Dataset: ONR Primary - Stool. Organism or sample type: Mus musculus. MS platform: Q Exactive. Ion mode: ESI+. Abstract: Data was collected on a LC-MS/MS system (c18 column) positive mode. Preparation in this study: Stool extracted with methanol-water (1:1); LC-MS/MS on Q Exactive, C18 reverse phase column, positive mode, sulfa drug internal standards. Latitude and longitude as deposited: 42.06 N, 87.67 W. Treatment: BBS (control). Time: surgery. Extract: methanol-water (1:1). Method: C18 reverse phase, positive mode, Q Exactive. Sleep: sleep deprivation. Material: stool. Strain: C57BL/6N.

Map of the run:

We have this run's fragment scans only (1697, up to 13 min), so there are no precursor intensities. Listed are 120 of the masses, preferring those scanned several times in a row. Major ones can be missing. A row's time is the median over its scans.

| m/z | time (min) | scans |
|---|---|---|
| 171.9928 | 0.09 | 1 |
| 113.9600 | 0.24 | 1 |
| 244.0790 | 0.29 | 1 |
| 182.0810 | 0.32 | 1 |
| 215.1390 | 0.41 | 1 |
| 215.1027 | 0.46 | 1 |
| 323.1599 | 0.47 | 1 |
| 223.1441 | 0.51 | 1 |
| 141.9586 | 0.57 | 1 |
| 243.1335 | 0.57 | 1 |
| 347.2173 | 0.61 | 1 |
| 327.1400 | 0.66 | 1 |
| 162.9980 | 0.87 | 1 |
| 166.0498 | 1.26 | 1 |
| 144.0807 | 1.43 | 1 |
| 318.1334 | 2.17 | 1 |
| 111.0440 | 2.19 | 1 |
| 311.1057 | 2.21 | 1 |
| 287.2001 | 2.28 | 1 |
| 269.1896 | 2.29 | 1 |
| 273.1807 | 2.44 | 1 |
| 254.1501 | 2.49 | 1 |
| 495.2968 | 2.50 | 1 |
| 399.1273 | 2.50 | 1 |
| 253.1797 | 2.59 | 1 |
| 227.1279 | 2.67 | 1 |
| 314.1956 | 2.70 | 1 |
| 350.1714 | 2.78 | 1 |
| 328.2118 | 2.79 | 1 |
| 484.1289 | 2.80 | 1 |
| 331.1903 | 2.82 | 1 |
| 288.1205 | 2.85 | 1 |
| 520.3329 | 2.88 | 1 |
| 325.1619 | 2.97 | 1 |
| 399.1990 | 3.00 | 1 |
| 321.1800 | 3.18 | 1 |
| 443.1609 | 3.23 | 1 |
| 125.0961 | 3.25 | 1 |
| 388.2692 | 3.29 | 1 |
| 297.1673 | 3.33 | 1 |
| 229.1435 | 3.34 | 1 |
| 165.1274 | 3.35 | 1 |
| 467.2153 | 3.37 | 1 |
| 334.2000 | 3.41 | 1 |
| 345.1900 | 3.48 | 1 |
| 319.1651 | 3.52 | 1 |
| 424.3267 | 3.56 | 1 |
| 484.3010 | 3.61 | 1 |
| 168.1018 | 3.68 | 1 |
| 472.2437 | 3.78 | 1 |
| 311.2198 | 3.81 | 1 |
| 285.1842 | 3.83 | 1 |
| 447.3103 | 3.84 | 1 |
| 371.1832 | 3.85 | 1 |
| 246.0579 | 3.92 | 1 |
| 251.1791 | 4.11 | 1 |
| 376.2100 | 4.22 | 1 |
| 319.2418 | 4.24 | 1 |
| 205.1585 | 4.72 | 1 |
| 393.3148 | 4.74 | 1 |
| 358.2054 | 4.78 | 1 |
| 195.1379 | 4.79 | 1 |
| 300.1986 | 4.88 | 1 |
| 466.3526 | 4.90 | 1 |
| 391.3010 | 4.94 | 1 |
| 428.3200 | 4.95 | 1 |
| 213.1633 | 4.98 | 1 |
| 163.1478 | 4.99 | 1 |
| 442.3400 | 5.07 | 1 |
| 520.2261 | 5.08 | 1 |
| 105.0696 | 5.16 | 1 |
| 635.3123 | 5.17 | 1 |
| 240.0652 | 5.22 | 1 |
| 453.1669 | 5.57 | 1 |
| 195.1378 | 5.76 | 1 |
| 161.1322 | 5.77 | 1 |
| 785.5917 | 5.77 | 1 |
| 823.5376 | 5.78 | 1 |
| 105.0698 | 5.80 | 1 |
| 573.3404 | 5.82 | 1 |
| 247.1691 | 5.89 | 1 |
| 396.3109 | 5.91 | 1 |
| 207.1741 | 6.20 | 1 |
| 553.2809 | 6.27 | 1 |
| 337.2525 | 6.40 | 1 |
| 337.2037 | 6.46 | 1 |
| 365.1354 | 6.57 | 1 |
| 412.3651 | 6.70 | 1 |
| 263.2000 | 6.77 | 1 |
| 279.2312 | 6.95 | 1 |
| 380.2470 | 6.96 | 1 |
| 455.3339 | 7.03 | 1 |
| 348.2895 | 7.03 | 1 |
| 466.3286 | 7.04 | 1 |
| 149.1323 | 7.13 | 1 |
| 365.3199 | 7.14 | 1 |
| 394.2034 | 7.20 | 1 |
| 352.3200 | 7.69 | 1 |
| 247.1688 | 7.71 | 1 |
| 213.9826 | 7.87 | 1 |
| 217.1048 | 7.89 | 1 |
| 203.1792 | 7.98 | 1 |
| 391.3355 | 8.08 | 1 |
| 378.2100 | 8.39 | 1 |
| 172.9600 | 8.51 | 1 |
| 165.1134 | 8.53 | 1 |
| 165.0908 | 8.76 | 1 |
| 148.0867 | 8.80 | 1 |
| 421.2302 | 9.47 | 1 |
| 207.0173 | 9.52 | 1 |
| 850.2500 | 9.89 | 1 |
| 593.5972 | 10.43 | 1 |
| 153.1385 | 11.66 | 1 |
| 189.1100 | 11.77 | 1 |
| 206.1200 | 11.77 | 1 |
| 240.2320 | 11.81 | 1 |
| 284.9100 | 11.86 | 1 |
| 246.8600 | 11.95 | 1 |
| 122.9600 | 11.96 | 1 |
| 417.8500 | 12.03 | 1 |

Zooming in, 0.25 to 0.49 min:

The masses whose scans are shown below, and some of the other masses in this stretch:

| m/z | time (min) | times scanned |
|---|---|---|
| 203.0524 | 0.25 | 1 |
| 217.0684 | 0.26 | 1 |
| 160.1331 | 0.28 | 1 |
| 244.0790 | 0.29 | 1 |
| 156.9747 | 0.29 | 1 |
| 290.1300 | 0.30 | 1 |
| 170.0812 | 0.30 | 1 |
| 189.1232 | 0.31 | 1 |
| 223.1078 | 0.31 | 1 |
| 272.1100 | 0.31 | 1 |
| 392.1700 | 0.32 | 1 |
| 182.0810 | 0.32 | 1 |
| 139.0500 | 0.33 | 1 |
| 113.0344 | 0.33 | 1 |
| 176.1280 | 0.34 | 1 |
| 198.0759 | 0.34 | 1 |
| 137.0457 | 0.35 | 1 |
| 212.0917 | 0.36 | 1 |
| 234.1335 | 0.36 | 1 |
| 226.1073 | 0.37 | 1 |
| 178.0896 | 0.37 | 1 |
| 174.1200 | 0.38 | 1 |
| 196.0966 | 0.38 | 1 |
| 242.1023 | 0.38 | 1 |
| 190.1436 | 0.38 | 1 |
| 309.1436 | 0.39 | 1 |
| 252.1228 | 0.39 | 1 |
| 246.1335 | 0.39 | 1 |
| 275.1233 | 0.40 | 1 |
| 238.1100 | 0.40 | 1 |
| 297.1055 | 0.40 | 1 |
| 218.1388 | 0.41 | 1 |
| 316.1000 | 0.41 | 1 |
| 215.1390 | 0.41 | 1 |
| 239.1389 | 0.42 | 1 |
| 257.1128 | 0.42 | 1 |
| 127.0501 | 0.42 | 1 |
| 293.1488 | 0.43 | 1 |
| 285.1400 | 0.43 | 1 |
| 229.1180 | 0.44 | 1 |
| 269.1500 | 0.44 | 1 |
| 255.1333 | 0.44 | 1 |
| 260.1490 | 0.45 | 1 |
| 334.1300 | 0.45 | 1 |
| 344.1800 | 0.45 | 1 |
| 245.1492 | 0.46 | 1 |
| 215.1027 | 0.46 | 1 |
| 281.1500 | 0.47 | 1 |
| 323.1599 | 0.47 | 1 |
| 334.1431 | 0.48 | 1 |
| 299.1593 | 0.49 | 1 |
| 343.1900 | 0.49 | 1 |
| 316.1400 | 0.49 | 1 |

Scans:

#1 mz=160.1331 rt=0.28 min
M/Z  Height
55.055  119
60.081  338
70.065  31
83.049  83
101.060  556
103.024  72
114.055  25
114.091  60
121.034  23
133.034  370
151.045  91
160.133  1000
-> Ion formula C8H18NO2+; adduct and structure open.
Peak assignments:
55.055 = C4H7+
60.081 = C3H10N+
70.065 = C4H8N+ (loss of C4H10O2)
83.049 = C5H7O+
101.060 = C5H9O2+ (loss of C3H9N)
114.091 = C6H12NO+ (loss of C2H6O)
160.133 = C8H18NO2+ (precursor)

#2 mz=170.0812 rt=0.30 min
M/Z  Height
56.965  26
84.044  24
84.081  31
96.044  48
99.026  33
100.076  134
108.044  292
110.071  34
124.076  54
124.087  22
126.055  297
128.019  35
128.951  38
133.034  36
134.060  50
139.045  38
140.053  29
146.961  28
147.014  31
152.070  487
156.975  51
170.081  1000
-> Ion formula C8H12NO3+; adduct and structure open.
Peak assignments:
84.044 = C4H6NO+ (loss of C4H6O2)
84.081 = C5H10N+ (loss of C3H2O3)
96.044 = C5H6NO+ (loss of C3H6O2)
100.076 = C5H10NO+ (loss of C3H2O2)
108.044 = C6H6NO+ (loss of C2H6O2)
124.076 = C7H10NO+ (loss of CH2O2)
126.055 = C6H8NO2+ (loss of C2H4O)
134.060 = C8H8NO+ (loss of 2 H2O)
152.070 = C8H10NO2+ (loss of H2O)
170.081 = C8H12NO3+ (precursor)

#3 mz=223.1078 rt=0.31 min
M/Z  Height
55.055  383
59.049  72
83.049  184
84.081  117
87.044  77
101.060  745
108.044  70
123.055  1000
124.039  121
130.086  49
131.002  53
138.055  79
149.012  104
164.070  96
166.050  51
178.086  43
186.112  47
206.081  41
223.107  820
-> [M]+ of C11H15N2O3; best candidate, uncertain: 5-(3-carbamoylpyridin-1-ium-1-yl)pentanoic acid, NC(=O)c1ccc[n+](CCCCC(=O)O)c1.
Structure candidates for C11H15N2O3 [M]+, most likely first:
5-(3-carbamoylpyridin-1-ium-1-yl)pentanoic acid, NC(=O)c1ccc[n+](CCCCC(=O)O)c1: 0.51
5-(4-carbamoylpyridin-1-ium-1-yl)pentanoic acid, NC(=O)c1cc[n+](CCCCC(=O)O)cc1: 0.12
other: 0.37
Peak assignments:
55.055 = C4H7+
59.049 = C3H7O+
83.049 = C5H7O+
84.081 = C5H10N+
87.044 = C4H7O2+
101.060 = C5H9O2+
108.044 = C6H6NO+
123.055 = C6H7N2O+
124.039 = C6H6NO2+ (loss of C5H9NO)
130.086 = C6H12NO2+ (loss of C5H3NO)
138.055 = C7H8NO2+ (loss of C4H7NO)
164.070 = C9H10NO2+ (loss of C2H5NO)
166.050 = C8H8NO3+ (loss of C3H7N)
178.086 = C10H12NO2+ (loss of CH3NO)
206.081 = C11H12NO3+ (loss of NH3)
223.107 = C11H15N2O3+ (precursor)

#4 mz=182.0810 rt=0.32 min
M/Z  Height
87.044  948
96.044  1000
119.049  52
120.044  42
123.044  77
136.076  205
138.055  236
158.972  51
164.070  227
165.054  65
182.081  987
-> Ion formula C9H12NO3+; adduct and structure open.
Peak assignments:
87.044 = C4H7O2+ (loss of C5H5NO)
96.044 = C5H6NO+ (loss of C4H6O2)
119.049 = C8H7O+ (loss of CH5NO2)
120.044 = C7H6NO+ (loss of C2H6O2)
123.044 = C7H7O2+ (loss of C2H5NO)
136.076 = C8H10NO+ (loss of CH2O2)
138.055 = C7H8NO2+ (loss of C2H4O)
164.070 = C9H10NO2+ (loss of H2O)
165.054 = C9H9O3+ (loss of NH3)
182.081 = C9H12NO3+ (precursor)

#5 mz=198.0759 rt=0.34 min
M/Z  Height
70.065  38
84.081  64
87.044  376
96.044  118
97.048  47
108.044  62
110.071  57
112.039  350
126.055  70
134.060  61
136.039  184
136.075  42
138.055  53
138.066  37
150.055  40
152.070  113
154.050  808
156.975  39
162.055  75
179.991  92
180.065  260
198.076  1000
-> Ion formula C9H12NO4+; adduct and structure open.
Structure candidates for C9H11NO4 [M+H]+, most likely first:
CC(O)C1C(=O)N2C(C(=O)O)=CCC12: 0.37
other: 0.63
Peak assignments:
70.065 = C4H8N+
84.081 = C5H10N+
87.044 = C4H7O2+
96.044 = C5H6NO+
108.044 = C6H6NO+ (loss of C3H6O3)
112.039 = C5H6NO2+ (loss of C4H6O2)
126.055 = C6H8NO2+ (loss of C3H4O2)
134.060 = C8H8NO+ (loss of CH2O2 + H2O)
136.039 = C7H6NO2+ (loss of C2H6O2)
136.075 = C8H10NO+ (loss of CH2O3)
138.055 = C7H8NO2+ (loss of C2H4O2)
150.055 = C8H8NO2+ (loss of CH4O2)
152.070 = C8H10NO2+ (loss of CH2O2)
154.050 = C7H8NO3+ (loss of C2H4O)
162.055 = C9H8NO2+ (loss of 2 H2O)
180.065 = C9H10NO3+ (loss of H2O)
198.076 = C9H12NO4+ (precursor)

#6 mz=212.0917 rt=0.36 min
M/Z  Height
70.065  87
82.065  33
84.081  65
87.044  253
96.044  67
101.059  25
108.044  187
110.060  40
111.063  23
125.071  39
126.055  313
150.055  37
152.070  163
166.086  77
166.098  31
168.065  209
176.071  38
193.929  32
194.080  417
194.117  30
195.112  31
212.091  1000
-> Ion C10H14NO4+, likely [M+H]+ of C10H13NO4; structure open.
Structure candidates for C10H13NO4 [M+H]+, most likely first:
4-[2-formyl-5-(hydroxymethyl)pyrrol-1-yl]butanoic acid, O=Cc1ccc(CO)n1CCCC(=O)O: 0.14
other: 0.86
Peak assignments:
70.065 = C4H8N+
82.065 = C5H8N+
84.081 = C5H10N+
87.044 = C4H7O2+
96.044 = C5H6NO+
101.059 = C5H9O2+
108.044 = C6H6NO+
110.060 = C6H8NO+
126.055 = C6H8NO2+ (loss of C4H6O2)
150.055 = C8H8NO2+ (loss of C2H6O2)
152.070 = C8H10NO2+ (loss of C2H4O2)
166.086 = C9H12NO2+ (loss of CH2O2)
168.065 = C8H10NO3+ (loss of C2H4O)
176.071 = C10H10NO2+ (loss of 2 H2O)
194.080 = C10H12NO3+ (loss of H2O)
212.091 = C10H14NO4+ (precursor)

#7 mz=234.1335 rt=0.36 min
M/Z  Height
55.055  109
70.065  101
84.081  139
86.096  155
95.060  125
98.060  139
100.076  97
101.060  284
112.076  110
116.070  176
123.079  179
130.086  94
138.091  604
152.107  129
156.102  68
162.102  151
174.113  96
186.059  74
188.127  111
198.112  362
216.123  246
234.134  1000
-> Ion C10H20NO5+, likely [M+H]+ of C10H19NO5; structure open.
Peak assignments:
55.055 = C4H7+
70.065 = C4H8N+
84.081 = C5H10N+
86.096 = C5H12N+
98.060 = C5H8NO+
100.076 = C5H10NO+
101.060 = C5H9O2+
112.076 = C6H10NO+
116.070 = C5H10NO2+
130.086 = C6H12NO2+
138.091 = C8H12NO+
152.107 = C9H14NO+
156.102 = C8H14NO2+ (loss of C2H6O3)
174.113 = C8H16NO3+ (loss of C2H4O2)
188.127 = C9H18NO3+ (loss of CH2O2)
198.112 = C10H16NO3+ (loss of 2 H2O)
216.123 = C10H18NO4+ (loss of H2O)
234.134 = C10H20NO5+ (precursor)

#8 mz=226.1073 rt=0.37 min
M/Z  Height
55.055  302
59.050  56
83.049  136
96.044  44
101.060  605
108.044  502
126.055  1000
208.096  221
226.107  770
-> Ion C11H16NO4+, likely [M+H]+ of C11H15NO4; structure open.
Peak assignments:
55.055 = C4H7+
59.050 = C3H7O+
83.049 = C5H7O+
96.044 = C5H6NO+
101.060 = C5H9O2+
108.044 = C6H6NO+
126.055 = C6H8NO2+
208.096 = C11H14NO3+ (loss of H2O)
226.107 = C11H16NO4+ (precursor)

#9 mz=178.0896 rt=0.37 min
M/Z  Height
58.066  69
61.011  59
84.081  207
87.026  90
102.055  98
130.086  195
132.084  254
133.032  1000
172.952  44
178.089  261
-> Ion C7H16NO2S+, likely [M+H]+ of C7H15NO2S; structure open. Likely class: Carboxylic acids and derivatives.
Structure candidates for C7H15NO2S [M+H]+, most likely first:
2-(dimethylamino)-4-methylsulfanylbutanoic acid, CSCCC(C(=O)O)N(C)C: 0.35
2-(ethylamino)-4-methylsulfanylbutanoic acid, CCNC(CCSC)C(=O)O: 0.06
other: 0.59
Peak assignments:
58.066 = C3H8N+
61.011 = C2H5S+
84.081 = C5H10N+ (loss of C2H6O2S)
87.026 = C4H7S+ (loss of C3H9NO2)
102.055 = C4H8NO2+ (loss of C3H8S)
130.086 = C6H12NO2+ (loss of CH4S)
132.084 = C6H14NS+ (loss of CH2O2)
133.032 = C5H9O2S+ (loss of C2H7N)
178.089 = C7H16NO2S+ (precursor)

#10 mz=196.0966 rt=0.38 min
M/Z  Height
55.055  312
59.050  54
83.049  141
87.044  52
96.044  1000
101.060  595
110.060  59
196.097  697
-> Ion formula C10H14NO3+; adduct and structure open.
Structure candidates for C10H13NO3 [M+H]+, most likely first:
5-(4-oxo-1-pyridinyl)pentanoic acid, O=C(O)CCCCn1ccc(=O)cc1: 0.14
O=C([O-])CCCC[n+]1cccc(O)c1 (in silico): 0.03
other: 0.83
Peak assignments:
55.055 = C4H7+
59.050 = C3H7O+
83.049 = C5H7O+
87.044 = C4H7O2+
96.044 = C5H6NO+
101.060 = C5H9O2+ (loss of C5H5NO)
110.060 = C6H8NO+ (loss of C4H6O2)
196.097 = C10H14NO3+ (precursor)

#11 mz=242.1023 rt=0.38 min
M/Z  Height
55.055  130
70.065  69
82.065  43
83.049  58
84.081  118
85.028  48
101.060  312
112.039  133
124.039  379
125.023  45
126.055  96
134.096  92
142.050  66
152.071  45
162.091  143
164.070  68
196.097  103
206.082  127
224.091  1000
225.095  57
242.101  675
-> Ion formula C11H16NO5+; adduct and structure open.
Peak assignments:
55.055 = C4H7+
70.065 = C4H8N+
82.065 = C5H8N+
83.049 = C5H7O+
84.081 = C5H10N+
85.028 = C4H5O2+
101.060 = C5H9O2+
112.039 = C5H6NO2+
124.039 = C6H6NO2+
125.023 = C6H5O3+
126.055 = C6H8NO2+
134.096 = C9H12N+
142.050 = C6H8NO3+
152.071 = C8H10NO2+ (loss of C3H6O3)
162.091 = C10H12NO+ (loss of CH4O4)
164.070 = C9H10NO2+ (loss of C2H6O3)
196.097 = C10H14NO3+ (loss of CH2O2)
206.082 = C11H12NO3+ (loss of 2 H2O)
224.091 = C11H14NO4+ (loss of H2O)
242.101 = C11H16NO5+ (precursor)

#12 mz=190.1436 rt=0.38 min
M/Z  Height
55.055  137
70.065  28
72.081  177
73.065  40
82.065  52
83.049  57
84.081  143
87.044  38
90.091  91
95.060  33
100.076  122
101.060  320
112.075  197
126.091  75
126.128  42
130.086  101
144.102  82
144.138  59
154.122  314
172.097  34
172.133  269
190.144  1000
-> Ion C9H20NO3+, likely [M+H]+ of C9H19NO3; structure open.
Structure candidates for C9H19NO3 [M+H]+, most likely first:
CC(O)C(C)NCCCCC(=O)O (in silico): 0.08
5-(4-hydroxybutylamino)pentanoic acid, O=C(O)CCCCNCCCCO: 0.07
other: 0.85
Peak assignments:
55.055 = C4H7+
70.065 = C4H8N+
72.081 = C4H10N+
73.065 = C4H9O+
82.065 = C5H8N+
83.049 = C5H7O+
84.081 = C5H10N+
87.044 = C4H7O2+
90.091 = C4H12NO+
100.076 = C5H10NO+ (loss of C4H10O2)
101.060 = C5H9O2+ (loss of C4H11NO)
112.075 = C6H10NO+
126.091 = C7H12NO+
126.128 = C8H16N+ (loss of CH2O2 + H2O)
130.086 = C6H12NO2+ (loss of C3H8O)
144.102 = C7H14NO2+ (loss of C2H6O)
144.138 = C8H18NO+ (loss of CH2O2)
154.122 = C9H16NO+ (loss of 2 H2O)
172.133 = C9H18NO2+ (loss of H2O)
190.144 = C9H20NO3+ (precursor)

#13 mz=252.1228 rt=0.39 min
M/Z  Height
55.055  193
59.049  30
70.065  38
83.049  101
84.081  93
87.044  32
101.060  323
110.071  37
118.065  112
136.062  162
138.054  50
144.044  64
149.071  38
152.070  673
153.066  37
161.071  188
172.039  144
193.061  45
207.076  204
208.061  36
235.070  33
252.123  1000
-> Ion formula C13H18NO4+; adduct and structure open.
Peak assignments:
55.055 = C4H7+
59.049 = C3H7O+
70.065 = C4H8N+
83.049 = C5H7O+
84.081 = C5H10N+
87.044 = C4H7O2+
101.060 = C5H9O2+
118.065 = C8H8N+
138.054 = C7H8NO2+
152.070 = C8H10NO2+
172.039 = C10H6NO2+
208.061 = C10H10NO4+ (loss of C3H8)
252.123 = C13H18NO4+ (precursor)

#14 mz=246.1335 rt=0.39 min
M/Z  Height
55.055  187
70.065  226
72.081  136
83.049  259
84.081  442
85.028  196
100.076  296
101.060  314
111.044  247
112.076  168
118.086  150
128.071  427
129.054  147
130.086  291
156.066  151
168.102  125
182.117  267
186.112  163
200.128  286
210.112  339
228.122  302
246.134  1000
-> Tentative composition C11H20NO5+.
Peak assignments:
55.055 = C4H7+
70.065 = C4H8N+
72.081 = C4H10N+
83.049 = C5H7O+
84.081 = C5H10N+
85.028 = C4H5O2+
100.076 = C5H10NO+
101.060 = C5H9O2+
111.044 = C6H7O2+
112.076 = C6H10NO+
118.086 = C5H12NO2+
128.071 = C6H10NO2+
129.054 = C6H9O3+
130.086 = C6H12NO2+
156.066 = C7H10NO3+ (loss of C4H10O2)
168.102 = C9H14NO2+ (loss of C2H6O3)
182.117 = C10H16NO2+ (loss of CH2O2 + H2O)
186.112 = C9H16NO3+ (loss of C2H4O2)
200.128 = C10H18NO3+ (loss of CH2O2)
210.112 = C11H16NO3+ (loss of 2 H2O)
228.122 = C11H18NO4+ (loss of H2O)
246.134 = C11H20NO5+ (precursor)

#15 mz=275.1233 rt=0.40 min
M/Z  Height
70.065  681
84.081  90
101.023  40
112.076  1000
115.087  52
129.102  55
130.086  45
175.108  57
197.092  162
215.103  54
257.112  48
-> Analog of 2,5-Bis(acetylamino)pentanoic acid (CC(=O)NCCCC(NC(C)=O)C(=O)O); mass difference +58.0055, +C2H2O2. Likely C11H18N2O6, observed as [M+H]+. The scaffold is a hypothesis.
Peak assignments:
70.065 = C4H8N+
112.076 = C6H10NO+
115.087 = C5H11N2O+
129.102 = C6H13N2O+
130.086 = C6H12NO2+
175.108 = C7H15N2O3+
197.092 = C9H13N2O3+ (loss of C2H6O3)
215.103 = C9H15N2O4+ (loss of C2H4O2)

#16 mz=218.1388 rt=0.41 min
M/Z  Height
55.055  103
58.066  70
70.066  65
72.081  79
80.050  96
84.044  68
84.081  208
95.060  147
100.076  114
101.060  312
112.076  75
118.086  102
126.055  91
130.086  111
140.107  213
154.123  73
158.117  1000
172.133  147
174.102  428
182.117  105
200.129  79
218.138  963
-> Ion formula C10H20NO4+; adduct and structure open. Likely class: Carboxylic acids and derivatives.
Peak assignments:
55.055 = C4H7+
58.066 = C3H8N+
70.066 = C4H8N+
72.081 = C4H10N+
80.050 = C5H6N+
84.044 = C4H6NO+
84.081 = C5H10N+
100.076 = C5H10NO+
101.060 = C5H9O2+
112.076 = C6H10NO+
118.086 = C5H12NO2+
130.086 = C6H12NO2+ (loss of C4H8O2)
140.107 = C8H14NO+ (loss of C2H6O3)
154.123 = C9H16NO+ (loss of CH2O2 + H2O)
158.117 = C8H16NO2+ (loss of C2H4O2)
172.133 = C9H18NO2+ (loss of CH2O2)
182.117 = C10H16NO2+ (loss of 2 H2O)
200.129 = C10H18NO3+ (loss of H2O)
218.138 = C10H20NO4+ (precursor)

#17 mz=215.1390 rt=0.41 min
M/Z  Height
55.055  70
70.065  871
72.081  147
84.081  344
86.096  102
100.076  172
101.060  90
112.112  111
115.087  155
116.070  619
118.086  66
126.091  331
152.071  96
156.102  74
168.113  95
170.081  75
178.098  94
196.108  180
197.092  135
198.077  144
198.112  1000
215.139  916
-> Ion C10H19N2O3+, likely [M+H]+ of C10H18N2O3; structure open. Likely class: Carboxylic acids and derivatives.
Structure candidates for C10H18N2O3 [M+H]+, most likely first:
1-(5-aminopentanoyl)pyrrolidine-2-carboxylic acid, NCCCCC(=O)N1CCCC1C(=O)O (in silico): 0.19
other: 0.81
Peak assignments:
55.055 = C4H7+
70.065 = C4H8N+
72.081 = C4H10N+
84.081 = C5H10N+
86.096 = C5H12N+
100.076 = C5H10NO+
101.060 = C5H9O2+
112.112 = C7H14N+
115.087 = C5H11N2O+
116.070 = C5H10NO2+ (loss of C5H9NO)
118.086 = C5H12NO2+ (loss of C5H7NO)
126.091 = C7H12NO+ (loss of C3H7NO2)
152.071 = C8H10NO2+
156.102 = C8H14NO2+ (loss of C2H5NO)
170.081 = C8H12NO3+ (loss of C2H7N)
198.112 = C10H16NO3+ (loss of NH3)
215.139 = C10H19N2O3+ (precursor)

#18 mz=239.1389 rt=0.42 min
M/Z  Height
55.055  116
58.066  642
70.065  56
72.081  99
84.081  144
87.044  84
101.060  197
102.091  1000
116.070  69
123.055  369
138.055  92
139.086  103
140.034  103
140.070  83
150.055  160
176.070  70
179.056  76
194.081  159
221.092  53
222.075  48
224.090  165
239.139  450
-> Tentative composition C12H19N2O3+.
Peak assignments:
55.055 = C4H7+
58.066 = C3H8N+
70.065 = C4H8N+
72.081 = C4H10N+
84.081 = C5H10N+
87.044 = C4H7O2+
101.060 = C5H9O2+
102.091 = C5H12NO+
116.070 = C5H10NO2+
123.055 = C6H7N2O+
138.055 = C7H8NO2+
139.086 = C7H11N2O+
140.034 = C6H6NO3+ (loss of C6H13N)
140.070 = C7H10NO2+ (loss of C5H9NO)
150.055 = C8H8NO2+ (loss of C4H11NO)
176.070 = C10H10NO2+
194.081 = C10H12NO3+ (loss of C2H7N)
239.139 = C12H19N2O3+ (precursor)

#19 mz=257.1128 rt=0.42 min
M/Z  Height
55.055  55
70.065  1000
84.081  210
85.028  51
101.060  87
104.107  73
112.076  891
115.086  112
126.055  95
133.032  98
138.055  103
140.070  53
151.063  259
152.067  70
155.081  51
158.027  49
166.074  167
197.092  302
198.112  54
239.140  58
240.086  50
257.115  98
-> Comes out with scan 15, and together they fit one molecule, C11H18N2O6, as [M+H]+ there and [M+H-H2O]+ here. So this ion is probably C11H17N2O5+.
Peak assignments:
55.055 = C4H7+
70.065 = C4H8N+
84.081 = C5H10N+
85.028 = C4H5O2+
101.060 = C5H9O2+
104.107 = C5H14NO+
112.076 = C6H10NO+
115.086 = C5H11N2O+
126.055 = C6H8NO2+
138.055 = C7H8NO2+
140.070 = C7H10NO2+
151.063 = C8H9NO2+•
155.081 = C7H11N2O2+
166.074 = C8H10N2O2+•
197.092 = C9H13N2O3+ (loss of C2H4O2)
198.112 = C10H16NO3+ (loss of CHNO2)
240.086 = C11H14NO5+ (loss of NH3)
257.115 = C11H17N2O5+ (precursor)

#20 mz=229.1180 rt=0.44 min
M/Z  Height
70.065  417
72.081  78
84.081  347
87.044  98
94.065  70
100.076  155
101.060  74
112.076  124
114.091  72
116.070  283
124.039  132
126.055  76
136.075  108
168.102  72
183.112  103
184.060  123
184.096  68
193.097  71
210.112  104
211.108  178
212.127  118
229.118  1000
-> Appears at about the same time as scan 6, and the two masses fit one molecule, C10H13NO4, as [M+H]+ there and [M+NH4]+ here. The ion is then C10H17N2O4+.
Peak assignments:
70.065 = C4H8N+
72.081 = C4H10N+
84.081 = C5H10N+
87.044 = C4H7O2+
94.065 = C6H8N+
100.076 = C5H10NO+
101.060 = C5H9O2+
112.076 = C6H10NO+
114.091 = C6H12NO+
116.070 = C5H10NO2+
124.039 = C6H6NO2+
126.055 = C6H8NO2+
136.075 = C8H10NO+ (loss of C2H7NO3)
168.102 = C9H14NO2+ (loss of CH3NO2)
183.112 = C9H15N2O2+ (loss of CH2O2)
184.060 = C8H10NO4+ (loss of C2H7N)
184.096 = C9H14NO3+ (loss of CH3NO)
193.097 = C10H13N2O2+ (loss of 2 H2O)
211.108 = C10H15N2O3+ (loss of H2O)
229.118 = C10H17N2O4+ (precursor)

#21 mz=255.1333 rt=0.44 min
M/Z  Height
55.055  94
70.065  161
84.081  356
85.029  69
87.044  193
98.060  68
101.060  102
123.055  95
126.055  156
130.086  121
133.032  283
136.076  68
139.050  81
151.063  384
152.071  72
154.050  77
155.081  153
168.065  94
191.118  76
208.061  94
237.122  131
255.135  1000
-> Ion C12H19N2O4+, likely [M+H]+ of C12H18N2O4; structure open. Likely class: Carboxylic acids and derivatives.
Structure candidates for C12H18N2O4 [M+H]+, most likely first:
Pyridosine, Cc1cc(=O)c(O)cn1CCCCC(N)C(=O)O: 0.17
Furosine, NC(CCCCNCC(=O)c1ccco1)C(=O)O: 0.07
Cc1c(O)c(=O)ccn1CCCCC(N)C(=O)O: 0.04
other: 0.72
Peak assignments:
55.055 = C4H7+
70.065 = C4H8N+
84.081 = C5H10N+
85.029 = C4H5O2+
87.044 = C4H7O2+
98.060 = C5H8NO+
101.060 = C5H9O2+
123.055 = C6H7N2O+
126.055 = C6H8NO2+
130.086 = C6H12NO2+
136.076 = C8H10NO+
139.050 = C6H7N2O2+
151.063 = C8H9NO2+•
152.071 = C8H10NO2+
154.050 = C7H8NO3+
155.081 = C7H11N2O2+
168.065 = C8H10NO3+ (loss of C4H9NO)
191.118 = C11H15N2O+ (loss of CH2O2 + H2O)
237.122 = C12H17N2O3+ (loss of H2O)
255.135 = C12H19N2O4+ (precursor)

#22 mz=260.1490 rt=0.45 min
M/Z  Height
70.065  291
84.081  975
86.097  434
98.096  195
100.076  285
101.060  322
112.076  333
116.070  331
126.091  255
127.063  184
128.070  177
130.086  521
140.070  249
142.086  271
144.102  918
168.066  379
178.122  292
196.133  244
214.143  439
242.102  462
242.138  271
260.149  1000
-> Tentative composition C12H22NO5+.
Peak assignments:
70.065 = C4H8N+
84.081 = C5H10N+
86.097 = C5H12N+
98.096 = C6H12N+
100.076 = C5H10NO+
101.060 = C5H9O2+
112.076 = C6H10NO+
116.070 = C5H10NO2+
126.091 = C7H12NO+
128.070 = C6H10NO2+
130.086 = C6H12NO2+
140.070 = C7H10NO2+
142.086 = C7H12NO2+
144.102 = C7H14NO2+
178.122 = C11H16NO+
196.133 = C11H18NO2+ (loss of CH2O2 + H2O)
214.143 = C11H20NO3+ (loss of CH2O2)
242.138 = C12H20NO4+ (loss of H2O)
260.149 = C12H22NO5+ (precursor)

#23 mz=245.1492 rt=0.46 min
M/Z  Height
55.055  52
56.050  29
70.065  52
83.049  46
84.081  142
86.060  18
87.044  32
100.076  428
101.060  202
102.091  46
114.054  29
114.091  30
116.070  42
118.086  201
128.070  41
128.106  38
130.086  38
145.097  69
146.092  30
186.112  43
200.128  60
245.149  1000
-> Ion formula C11H21N2O4+; adduct and structure open. Likely class: Carboxylic acids and derivatives.
Peak assignments:
55.055 = C4H7+
56.050 = C3H6N+
70.065 = C4H8N+
83.049 = C5H7O+
84.081 = C5H10N+
86.060 = C4H8NO+
87.044 = C4H7O2+
100.076 = C5H10NO+
101.060 = C5H9O2+
102.091 = C5H12NO+
114.054 = C5H8NO2+
114.091 = C6H12NO+
116.070 = C5H10NO2+
118.086 = C5H12NO2+
128.070 = C6H10NO2+
128.106 = C7H14NO+
130.086 = C6H12NO2+
145.097 = C6H13N2O2+
186.112 = C9H16NO3+ (loss of C2H5NO)
200.128 = C10H18NO3+ (loss of CH3NO)
245.149 = C11H21N2O4+ (precursor)

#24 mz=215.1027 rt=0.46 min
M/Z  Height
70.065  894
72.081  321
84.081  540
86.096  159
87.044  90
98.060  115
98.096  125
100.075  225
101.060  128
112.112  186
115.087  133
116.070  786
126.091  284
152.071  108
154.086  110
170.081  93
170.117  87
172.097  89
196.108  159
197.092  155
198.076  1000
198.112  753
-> Ion C9H15N2O4+, likely [M+H]+ of C9H14N2O4; structure open. Likely class: Carboxylic acids and derivatives.
Structure candidates for C9H14N2O4 [M+H]+, most likely first:
NC(=O)CCC(=O)N1CCCC1C(=O)O (in silico): 0.16
other: 0.84
Peak assignments:
70.065 = C4H8N+
72.081 = C4H10N+
84.081 = C5H10N+
86.096 = C5H12N+
87.044 = C4H7O2+
98.060 = C5H8NO+
98.096 = C6H12N+
100.075 = C5H10NO+
101.060 = C5H9O2+
112.112 = C7H14N+
115.087 = C5H11N2O+
116.070 = C5H10NO2+ (loss of C4H5NO2)
126.091 = C7H12NO+ (loss of C2H3NO3)
152.071 = C8H10NO2+ (loss of CH5NO2)
154.086 = C8H12NO2+ (loss of CH3NO2)
170.081 = C8H12NO3+ (loss of CH3NO)
172.097 = C8H14NO3+ (loss of HNCO)
197.092 = C9H13N2O3+ (loss of H2O)
198.076 = C9H12NO4+ (loss of NH3)

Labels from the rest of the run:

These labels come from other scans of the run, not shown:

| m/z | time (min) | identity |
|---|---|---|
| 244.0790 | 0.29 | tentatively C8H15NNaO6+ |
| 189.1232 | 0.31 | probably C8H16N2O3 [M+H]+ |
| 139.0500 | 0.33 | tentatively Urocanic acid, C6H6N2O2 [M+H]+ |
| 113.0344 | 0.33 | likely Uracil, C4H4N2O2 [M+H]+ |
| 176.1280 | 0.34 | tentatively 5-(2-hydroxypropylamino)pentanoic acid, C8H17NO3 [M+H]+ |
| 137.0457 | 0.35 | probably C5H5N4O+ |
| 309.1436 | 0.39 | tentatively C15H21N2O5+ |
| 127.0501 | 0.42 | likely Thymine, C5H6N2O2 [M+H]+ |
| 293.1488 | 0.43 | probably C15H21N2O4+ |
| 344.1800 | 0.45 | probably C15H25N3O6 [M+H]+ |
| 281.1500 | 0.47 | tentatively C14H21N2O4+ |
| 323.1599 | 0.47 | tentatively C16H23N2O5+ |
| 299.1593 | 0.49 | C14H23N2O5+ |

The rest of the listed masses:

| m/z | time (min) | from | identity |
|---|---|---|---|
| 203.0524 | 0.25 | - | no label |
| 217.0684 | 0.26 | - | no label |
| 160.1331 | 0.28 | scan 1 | C8H18NO2+ |
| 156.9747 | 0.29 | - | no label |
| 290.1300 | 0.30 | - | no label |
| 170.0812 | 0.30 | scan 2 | C8H12NO3+ |
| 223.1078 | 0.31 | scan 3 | tentatively 5-(3-carbamoylpyridin-1-ium-1-yl)pentanoic acid, C11H15N2O3 [M]+ |
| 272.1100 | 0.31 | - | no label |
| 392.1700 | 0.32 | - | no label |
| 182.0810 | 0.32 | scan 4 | C9H12NO3+ |
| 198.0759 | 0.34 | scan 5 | C9H12NO4+ |
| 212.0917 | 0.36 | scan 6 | probably C10H13NO4 [M+H]+ |
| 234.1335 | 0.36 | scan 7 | probably C10H19NO5 [M+H]+ |
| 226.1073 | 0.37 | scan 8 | probably C11H15NO4 [M+H]+ |
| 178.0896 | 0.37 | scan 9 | probably C7H15NO2S [M+H]+ |
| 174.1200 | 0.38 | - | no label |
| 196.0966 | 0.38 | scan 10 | C10H14NO3+ |
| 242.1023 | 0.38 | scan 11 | C11H16NO5+ |
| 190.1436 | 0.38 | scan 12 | probably C9H19NO3 [M+H]+ |
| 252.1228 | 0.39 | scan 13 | C13H18NO4+ |
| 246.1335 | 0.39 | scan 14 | tentatively C11H20NO5+ |
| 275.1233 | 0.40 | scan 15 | probably C11H18N2O6 [M+H]+ |
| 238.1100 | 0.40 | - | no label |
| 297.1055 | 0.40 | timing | probably [M+Na]+ of the molecule that gives 275.1233 (C11H18N2O6) |
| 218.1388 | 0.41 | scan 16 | C10H20NO4+ |
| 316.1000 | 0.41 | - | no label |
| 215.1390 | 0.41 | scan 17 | probably C10H18N2O3 [M+H]+ |
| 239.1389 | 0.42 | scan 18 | tentatively C12H19N2O3+ |
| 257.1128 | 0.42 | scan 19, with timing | probably [M+H-H2O]+ of the molecule that gives 275.1233 (C11H18N2O6) |
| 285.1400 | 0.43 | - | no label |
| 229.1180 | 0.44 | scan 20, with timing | probably [M+NH4]+ of the molecule that gives 212.0917 (C10H13NO4) |
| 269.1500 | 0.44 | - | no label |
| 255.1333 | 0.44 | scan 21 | probably C12H18N2O4 [M+H]+ |
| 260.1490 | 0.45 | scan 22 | tentatively C12H22NO5+ |
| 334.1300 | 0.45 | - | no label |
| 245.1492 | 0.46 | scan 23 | C11H21N2O4+ |
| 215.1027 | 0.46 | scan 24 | probably C9H14N2O4 [M+H]+ |
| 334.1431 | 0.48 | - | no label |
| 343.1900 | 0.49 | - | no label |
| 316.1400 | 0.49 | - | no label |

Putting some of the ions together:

- At 0.36 min, 2 masses probably come from one molecule, C10H13NO4: 212.0917 [M+H]+ and 229.1180 [M+NH4]+.
- At 0.40 min, 3 masses probably come from one molecule, C11H18N2O6: 275.1233 [M+H]+, 297.1055 [M+Na]+ and 257.1128 [M+H-H2O]+.